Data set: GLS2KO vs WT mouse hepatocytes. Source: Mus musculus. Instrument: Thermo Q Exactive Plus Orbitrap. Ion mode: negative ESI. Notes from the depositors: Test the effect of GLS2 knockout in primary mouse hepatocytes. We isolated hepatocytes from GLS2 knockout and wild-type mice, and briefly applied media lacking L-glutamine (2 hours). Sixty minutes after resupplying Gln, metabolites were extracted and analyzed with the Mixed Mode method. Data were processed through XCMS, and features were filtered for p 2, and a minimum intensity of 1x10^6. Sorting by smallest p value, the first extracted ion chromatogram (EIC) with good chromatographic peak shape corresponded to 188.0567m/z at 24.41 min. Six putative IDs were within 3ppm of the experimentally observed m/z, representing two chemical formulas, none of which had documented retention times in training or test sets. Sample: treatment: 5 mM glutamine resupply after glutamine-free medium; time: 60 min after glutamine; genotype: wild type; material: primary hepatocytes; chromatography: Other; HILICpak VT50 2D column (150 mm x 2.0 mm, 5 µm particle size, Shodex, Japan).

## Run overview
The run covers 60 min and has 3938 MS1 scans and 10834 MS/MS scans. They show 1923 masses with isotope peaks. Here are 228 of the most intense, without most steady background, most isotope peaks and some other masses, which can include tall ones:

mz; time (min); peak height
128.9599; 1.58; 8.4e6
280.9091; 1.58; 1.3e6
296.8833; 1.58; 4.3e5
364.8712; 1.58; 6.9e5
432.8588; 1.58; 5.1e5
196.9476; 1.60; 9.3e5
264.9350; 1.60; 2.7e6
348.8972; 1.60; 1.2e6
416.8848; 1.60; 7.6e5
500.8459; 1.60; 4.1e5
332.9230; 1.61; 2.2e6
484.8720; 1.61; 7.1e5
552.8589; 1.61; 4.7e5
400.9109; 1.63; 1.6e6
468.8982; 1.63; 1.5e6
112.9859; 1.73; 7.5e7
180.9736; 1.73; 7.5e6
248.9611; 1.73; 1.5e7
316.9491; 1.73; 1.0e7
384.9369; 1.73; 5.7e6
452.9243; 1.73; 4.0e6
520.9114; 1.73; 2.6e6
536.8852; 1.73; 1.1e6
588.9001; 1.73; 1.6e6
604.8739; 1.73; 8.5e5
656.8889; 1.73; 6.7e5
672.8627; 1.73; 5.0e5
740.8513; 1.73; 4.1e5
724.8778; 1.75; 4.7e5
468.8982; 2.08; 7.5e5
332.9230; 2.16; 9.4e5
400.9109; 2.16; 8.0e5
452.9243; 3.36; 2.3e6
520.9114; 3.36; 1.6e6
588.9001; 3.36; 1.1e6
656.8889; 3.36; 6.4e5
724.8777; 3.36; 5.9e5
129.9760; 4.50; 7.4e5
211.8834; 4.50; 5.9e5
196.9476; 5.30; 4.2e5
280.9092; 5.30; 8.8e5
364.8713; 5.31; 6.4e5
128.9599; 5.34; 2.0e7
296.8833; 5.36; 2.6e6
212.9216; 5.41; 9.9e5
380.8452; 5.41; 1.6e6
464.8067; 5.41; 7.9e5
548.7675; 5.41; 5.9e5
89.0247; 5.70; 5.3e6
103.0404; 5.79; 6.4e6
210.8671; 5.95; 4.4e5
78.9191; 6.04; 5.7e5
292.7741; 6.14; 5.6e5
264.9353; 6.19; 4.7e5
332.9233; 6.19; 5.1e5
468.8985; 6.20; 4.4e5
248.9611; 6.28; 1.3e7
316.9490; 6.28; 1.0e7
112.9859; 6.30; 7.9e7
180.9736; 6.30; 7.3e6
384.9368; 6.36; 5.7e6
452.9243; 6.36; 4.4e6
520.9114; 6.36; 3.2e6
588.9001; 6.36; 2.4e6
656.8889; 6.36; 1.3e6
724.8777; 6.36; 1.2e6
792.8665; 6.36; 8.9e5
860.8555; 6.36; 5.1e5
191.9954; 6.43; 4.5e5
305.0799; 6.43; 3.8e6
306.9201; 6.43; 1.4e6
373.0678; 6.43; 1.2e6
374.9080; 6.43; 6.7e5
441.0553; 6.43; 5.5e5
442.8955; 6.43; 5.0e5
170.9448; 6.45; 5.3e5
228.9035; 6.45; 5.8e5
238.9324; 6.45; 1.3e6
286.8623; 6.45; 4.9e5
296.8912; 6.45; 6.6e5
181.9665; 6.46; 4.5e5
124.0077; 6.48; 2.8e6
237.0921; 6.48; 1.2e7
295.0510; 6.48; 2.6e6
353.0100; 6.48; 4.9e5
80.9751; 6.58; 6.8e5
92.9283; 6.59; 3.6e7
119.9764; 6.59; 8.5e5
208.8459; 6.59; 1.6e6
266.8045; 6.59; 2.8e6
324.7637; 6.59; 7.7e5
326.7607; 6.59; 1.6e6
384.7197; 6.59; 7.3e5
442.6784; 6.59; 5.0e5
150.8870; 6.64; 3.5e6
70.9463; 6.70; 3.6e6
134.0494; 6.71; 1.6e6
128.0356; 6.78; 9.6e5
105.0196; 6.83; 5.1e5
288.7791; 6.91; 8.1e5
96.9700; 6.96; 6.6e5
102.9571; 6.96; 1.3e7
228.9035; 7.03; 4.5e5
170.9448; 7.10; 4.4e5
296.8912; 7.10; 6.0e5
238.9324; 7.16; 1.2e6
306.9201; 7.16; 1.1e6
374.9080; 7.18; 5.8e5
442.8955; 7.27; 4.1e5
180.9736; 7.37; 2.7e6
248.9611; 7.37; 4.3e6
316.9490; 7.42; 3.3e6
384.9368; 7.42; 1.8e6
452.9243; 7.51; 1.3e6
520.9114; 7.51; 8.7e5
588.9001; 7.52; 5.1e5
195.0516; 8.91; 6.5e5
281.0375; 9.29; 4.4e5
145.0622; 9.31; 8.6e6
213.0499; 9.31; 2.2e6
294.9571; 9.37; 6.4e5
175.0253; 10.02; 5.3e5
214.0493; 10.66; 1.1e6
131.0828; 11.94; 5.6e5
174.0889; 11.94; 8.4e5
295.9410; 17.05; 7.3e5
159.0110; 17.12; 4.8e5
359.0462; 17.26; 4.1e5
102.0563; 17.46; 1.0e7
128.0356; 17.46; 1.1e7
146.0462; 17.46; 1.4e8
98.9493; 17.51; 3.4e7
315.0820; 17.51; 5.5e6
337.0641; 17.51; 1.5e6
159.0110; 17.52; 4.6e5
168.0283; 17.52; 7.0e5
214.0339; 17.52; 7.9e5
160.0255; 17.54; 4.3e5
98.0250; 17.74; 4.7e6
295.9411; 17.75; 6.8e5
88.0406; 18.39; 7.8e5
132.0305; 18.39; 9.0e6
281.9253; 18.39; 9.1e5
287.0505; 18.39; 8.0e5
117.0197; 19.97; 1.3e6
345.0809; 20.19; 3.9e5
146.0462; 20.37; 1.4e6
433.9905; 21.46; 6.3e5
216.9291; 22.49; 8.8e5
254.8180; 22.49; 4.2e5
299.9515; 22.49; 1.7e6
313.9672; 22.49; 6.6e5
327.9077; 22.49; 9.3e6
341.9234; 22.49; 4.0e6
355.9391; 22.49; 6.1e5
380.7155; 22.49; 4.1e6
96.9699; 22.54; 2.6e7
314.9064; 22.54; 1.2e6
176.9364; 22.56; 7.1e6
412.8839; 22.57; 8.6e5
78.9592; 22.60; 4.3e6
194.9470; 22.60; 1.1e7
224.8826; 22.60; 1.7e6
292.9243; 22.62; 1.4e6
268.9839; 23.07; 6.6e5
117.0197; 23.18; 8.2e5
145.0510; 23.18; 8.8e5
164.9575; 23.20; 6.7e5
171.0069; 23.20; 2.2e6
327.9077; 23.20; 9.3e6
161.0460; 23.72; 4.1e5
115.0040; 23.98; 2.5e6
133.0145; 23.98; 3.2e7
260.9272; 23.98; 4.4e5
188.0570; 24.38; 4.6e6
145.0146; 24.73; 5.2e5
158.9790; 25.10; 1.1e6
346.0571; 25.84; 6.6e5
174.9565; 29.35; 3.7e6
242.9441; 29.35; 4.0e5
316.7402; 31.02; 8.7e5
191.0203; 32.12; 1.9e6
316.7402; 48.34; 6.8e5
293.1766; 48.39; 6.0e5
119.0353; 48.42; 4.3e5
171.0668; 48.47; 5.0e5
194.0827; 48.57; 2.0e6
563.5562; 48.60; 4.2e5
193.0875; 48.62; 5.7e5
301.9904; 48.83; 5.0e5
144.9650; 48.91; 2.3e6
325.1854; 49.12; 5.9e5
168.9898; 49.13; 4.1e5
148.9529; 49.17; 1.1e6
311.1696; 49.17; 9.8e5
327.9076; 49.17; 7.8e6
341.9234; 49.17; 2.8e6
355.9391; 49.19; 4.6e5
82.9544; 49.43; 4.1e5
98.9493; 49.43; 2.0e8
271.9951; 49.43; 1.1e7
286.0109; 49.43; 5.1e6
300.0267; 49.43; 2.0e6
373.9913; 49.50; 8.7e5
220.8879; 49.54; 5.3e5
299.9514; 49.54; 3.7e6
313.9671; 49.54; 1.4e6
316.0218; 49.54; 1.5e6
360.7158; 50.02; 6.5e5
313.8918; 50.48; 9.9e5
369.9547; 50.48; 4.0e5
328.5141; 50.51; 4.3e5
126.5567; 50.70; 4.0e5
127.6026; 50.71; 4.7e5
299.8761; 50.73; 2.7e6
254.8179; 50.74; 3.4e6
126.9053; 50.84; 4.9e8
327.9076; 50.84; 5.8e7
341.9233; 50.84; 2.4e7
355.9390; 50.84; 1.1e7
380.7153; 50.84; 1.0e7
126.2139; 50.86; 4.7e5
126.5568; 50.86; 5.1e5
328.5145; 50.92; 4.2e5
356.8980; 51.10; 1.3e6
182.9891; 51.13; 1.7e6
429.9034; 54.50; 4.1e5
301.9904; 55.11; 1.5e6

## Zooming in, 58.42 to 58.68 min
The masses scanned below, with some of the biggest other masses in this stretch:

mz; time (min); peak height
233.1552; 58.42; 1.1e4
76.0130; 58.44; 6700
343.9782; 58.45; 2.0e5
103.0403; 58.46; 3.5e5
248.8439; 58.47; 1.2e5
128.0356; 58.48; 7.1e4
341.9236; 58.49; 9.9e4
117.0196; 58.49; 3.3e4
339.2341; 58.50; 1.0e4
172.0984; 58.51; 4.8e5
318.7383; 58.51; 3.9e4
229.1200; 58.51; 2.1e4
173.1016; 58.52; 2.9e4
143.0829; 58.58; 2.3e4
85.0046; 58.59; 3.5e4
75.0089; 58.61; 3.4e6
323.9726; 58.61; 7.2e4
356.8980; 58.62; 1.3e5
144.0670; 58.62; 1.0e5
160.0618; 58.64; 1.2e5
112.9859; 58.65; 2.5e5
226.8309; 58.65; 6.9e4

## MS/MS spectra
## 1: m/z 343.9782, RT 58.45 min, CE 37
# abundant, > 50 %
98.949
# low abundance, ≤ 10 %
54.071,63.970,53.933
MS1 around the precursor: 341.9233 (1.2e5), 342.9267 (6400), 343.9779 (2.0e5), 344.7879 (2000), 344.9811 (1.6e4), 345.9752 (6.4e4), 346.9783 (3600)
Likely inorganic or metal-containing ion.

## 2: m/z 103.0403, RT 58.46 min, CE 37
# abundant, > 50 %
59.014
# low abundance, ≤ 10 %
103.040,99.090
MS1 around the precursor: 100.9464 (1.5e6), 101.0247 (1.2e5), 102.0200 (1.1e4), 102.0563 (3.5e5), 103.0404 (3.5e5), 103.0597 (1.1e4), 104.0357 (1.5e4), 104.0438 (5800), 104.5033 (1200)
The ion is C4H7O3-. This scan alone may not settle the call.
Peak formulas, by exact mass: 59.014 C2H3O2- (C2H4O lost); 103.040 C4H7O3- (precursor)

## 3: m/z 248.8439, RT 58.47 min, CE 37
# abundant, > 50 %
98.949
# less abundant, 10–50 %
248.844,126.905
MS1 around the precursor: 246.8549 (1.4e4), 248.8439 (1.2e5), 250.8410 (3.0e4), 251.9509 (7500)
Likely inorganic or metal-containing ion.

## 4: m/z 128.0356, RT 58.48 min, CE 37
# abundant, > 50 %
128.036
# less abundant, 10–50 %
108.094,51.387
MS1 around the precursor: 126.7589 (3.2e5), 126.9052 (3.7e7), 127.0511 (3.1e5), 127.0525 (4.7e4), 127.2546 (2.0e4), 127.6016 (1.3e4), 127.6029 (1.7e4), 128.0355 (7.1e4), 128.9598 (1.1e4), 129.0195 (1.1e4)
Tentative composition C5H6NO3-. This scan alone may not settle the call.

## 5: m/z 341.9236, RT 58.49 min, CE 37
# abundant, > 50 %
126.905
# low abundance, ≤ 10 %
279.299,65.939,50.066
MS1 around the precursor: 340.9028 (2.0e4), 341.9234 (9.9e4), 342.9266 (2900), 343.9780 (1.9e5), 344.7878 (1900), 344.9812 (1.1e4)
Likely inorganic or metal-containing ion.

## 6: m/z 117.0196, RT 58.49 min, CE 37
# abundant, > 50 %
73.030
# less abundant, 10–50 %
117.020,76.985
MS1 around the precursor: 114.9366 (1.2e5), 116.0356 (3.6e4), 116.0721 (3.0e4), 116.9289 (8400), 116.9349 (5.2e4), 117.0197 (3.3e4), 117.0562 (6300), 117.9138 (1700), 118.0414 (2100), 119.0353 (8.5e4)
The ion is C4H5O4-. This scan alone may not settle the call. The spectrum may be mixed.
Peak formulas, by exact mass: 73.030 C3H5O2- (CO2 lost); 117.020 C4H5O4- (precursor)

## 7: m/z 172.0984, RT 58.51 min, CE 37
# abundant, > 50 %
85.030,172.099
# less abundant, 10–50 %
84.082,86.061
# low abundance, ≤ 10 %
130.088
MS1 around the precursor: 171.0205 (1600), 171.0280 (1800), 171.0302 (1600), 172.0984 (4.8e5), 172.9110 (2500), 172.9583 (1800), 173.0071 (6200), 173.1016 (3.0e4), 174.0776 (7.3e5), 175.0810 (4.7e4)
Ion C8H14NO3-, likely [M-H]- of C8H15NO3; structure open.
Peak formulas, by exact mass: 84.082 C5H10N- (C3H4O3 lost); 85.030 C4H5O2- (C4H9NO lost); 86.061 C4H8NO- (C4H6O2 lost); 130.088 C6H12NO2- (C2H2O lost); 172.099 C8H14NO3- (precursor)
Candidates for C8H15NO3 [M-H]-, with the chance of each: CC(C)(C(=O)O)N1CCOCC1 (33%); something else (67%)

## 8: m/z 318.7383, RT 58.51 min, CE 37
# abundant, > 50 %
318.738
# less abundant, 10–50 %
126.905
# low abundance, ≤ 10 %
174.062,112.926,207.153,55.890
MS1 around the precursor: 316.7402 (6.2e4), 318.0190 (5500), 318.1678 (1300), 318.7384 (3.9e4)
Likely inorganic or metal-containing ion.

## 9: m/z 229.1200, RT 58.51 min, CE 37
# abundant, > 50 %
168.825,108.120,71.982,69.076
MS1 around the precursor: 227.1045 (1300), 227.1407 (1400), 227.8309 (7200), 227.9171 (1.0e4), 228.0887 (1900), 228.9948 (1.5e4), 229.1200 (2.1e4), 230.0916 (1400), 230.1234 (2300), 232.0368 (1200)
Tentative composition C10H17N2O4-. Some main peaks are unassigned, so the spectrum may be mixed.

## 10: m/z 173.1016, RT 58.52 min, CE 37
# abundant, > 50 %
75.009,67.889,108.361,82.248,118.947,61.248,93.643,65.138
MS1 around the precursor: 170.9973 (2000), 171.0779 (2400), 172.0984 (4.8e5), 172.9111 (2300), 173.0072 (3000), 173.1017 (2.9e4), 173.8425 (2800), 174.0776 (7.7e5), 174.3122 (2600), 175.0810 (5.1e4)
The ion is C8H14NO3-. The selected precursor is its M+1 isotope peak.

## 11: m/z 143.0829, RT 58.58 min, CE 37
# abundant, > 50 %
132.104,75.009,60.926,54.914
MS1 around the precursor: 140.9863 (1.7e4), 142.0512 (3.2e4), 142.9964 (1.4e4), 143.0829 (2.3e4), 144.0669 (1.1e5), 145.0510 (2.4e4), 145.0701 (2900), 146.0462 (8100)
The ion is C6H11N2O2-. Some main peaks are unassigned, so the spectrum may be mixed.

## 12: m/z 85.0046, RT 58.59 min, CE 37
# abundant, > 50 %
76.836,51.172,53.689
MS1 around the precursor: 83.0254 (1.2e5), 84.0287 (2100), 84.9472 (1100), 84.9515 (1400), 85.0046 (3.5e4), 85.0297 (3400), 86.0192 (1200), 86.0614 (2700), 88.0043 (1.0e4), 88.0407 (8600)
The ion is C2HN2O2-. This scan alone may not settle the call. Some main peaks are unassigned, so the spectrum may be mixed.

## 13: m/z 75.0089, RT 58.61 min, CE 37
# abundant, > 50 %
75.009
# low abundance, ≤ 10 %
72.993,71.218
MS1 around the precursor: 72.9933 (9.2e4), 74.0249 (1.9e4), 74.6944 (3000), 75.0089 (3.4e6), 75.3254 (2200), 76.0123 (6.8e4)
The ion is C2H3O3-. May be an in-source fragment.

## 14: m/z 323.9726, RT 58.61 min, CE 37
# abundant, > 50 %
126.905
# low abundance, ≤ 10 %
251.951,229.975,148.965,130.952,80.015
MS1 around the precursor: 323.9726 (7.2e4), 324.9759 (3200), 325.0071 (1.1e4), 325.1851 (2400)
Likely inorganic or metal-containing ion.

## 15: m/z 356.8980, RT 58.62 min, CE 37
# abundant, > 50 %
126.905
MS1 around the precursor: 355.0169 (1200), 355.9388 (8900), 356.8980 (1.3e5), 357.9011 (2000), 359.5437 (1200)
Likely inorganic or metal-containing ion.

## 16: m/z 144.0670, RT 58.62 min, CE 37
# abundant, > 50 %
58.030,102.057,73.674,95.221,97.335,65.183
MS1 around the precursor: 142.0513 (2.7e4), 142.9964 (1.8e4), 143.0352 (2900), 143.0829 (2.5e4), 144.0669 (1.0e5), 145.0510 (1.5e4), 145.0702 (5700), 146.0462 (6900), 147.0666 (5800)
[M-H]- of C6H11NO3; best candidate, uncertain: 4-acetamidobutanoate, CC(=O)NCCCC(=O)O. Some main peaks are unassigned, so the spectrum may be mixed.

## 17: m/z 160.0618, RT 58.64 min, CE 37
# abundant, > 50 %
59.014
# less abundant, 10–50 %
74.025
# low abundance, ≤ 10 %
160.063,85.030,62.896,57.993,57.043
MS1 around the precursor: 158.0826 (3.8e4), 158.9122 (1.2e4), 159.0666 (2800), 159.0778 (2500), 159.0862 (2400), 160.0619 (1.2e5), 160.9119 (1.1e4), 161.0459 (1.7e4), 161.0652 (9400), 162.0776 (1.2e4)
Ion C6H10NO4-, likely [M-H]- of C6H11NO4; structure open.
Peak formulas, by exact mass: 57.993 CNO2- (C5H10O2 lost); 59.014 C2H3O2- (C4H7NO2 lost); 74.025 C2H4NO2- (C4H6O2 lost); 85.030 C4H5O2- (C2H5NO2 lost); 160.063 C6H10NO4- (precursor)
Candidates for C6H11NO4 [M-H]-, with the chance of each: 4-[acetyl(hydroxy)amino]butanoic acid, CC(=O)N(O)CCCC(=O)O (26%); something else (74%)

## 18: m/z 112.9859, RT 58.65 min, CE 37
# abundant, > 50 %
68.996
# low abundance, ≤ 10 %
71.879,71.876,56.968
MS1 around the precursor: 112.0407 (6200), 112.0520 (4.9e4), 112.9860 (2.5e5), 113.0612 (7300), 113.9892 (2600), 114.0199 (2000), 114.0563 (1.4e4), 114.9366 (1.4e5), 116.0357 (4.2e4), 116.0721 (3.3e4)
The ion is C2F3O2-. Likely class: Carboxylic acids and derivatives. May be an in-source fragment.
Peak formulas, by exact mass: 68.996 CF3- (CO2 lost)

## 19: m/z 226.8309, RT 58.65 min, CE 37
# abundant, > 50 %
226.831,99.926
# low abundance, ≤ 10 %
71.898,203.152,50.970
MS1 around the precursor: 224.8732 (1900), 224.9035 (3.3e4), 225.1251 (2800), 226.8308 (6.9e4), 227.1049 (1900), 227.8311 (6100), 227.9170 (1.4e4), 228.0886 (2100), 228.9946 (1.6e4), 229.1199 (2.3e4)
Likely inorganic or metal-containing ion.

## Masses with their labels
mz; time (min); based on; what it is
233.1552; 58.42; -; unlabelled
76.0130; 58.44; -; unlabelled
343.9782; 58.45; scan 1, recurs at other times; probably an inorganic or metal-containing ion (perhaps background, or a peak's tail)
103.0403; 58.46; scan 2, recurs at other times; probably C4H7O3- (perhaps background, or a peak's tail)
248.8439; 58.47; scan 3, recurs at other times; probably an inorganic or metal-containing ion (perhaps background, or a peak's tail)
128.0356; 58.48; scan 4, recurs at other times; tentatively C5H6NO3- (perhaps background, or a peak's tail)
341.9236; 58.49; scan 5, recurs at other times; probably an inorganic or metal-containing ion (perhaps background, or a peak's tail)
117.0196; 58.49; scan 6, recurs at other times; probably C4H5O4- (the spectrum may be mixed) (perhaps background, or a peak's tail)
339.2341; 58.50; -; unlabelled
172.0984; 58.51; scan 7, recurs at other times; probably C8H15NO3 [M-H]- (perhaps background, or a peak's tail)
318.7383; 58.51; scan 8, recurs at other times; probably an inorganic or metal-containing ion (perhaps background, or a peak's tail)
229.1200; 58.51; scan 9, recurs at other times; tentatively C10H17N2O4- (the spectrum may be mixed) (perhaps background, or a peak's tail)
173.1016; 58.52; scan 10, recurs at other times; perhaps an isotope peak of C8H14NO3- (perhaps background, or a peak's tail)
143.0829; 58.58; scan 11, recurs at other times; probably C6H11N2O2- (the spectrum may be mixed) (perhaps background, or a peak's tail)
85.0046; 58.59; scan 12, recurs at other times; probably C2HN2O2- (the spectrum may be mixed) (perhaps background, or a peak's tail)
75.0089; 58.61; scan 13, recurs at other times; probably C2H3O3- (perhaps background, or a peak's tail)
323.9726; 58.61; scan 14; probably an inorganic or metal-containing ion
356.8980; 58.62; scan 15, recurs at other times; probably an inorganic or metal-containing ion (perhaps background, or a peak's tail)
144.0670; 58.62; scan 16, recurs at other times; tentatively 4-acetamidobutanoate, C6H11NO3 [M-H]- (the spectrum may be mixed) (perhaps background, or a peak's tail)
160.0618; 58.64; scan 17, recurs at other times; probably C6H11NO4 [M-H]- (perhaps background, or a peak's tail)
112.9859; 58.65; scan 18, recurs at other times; C2F3O2- (perhaps background, or a peak's tail)
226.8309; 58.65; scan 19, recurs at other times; probably an inorganic or metal-containing ion (perhaps background, or a peak's tail)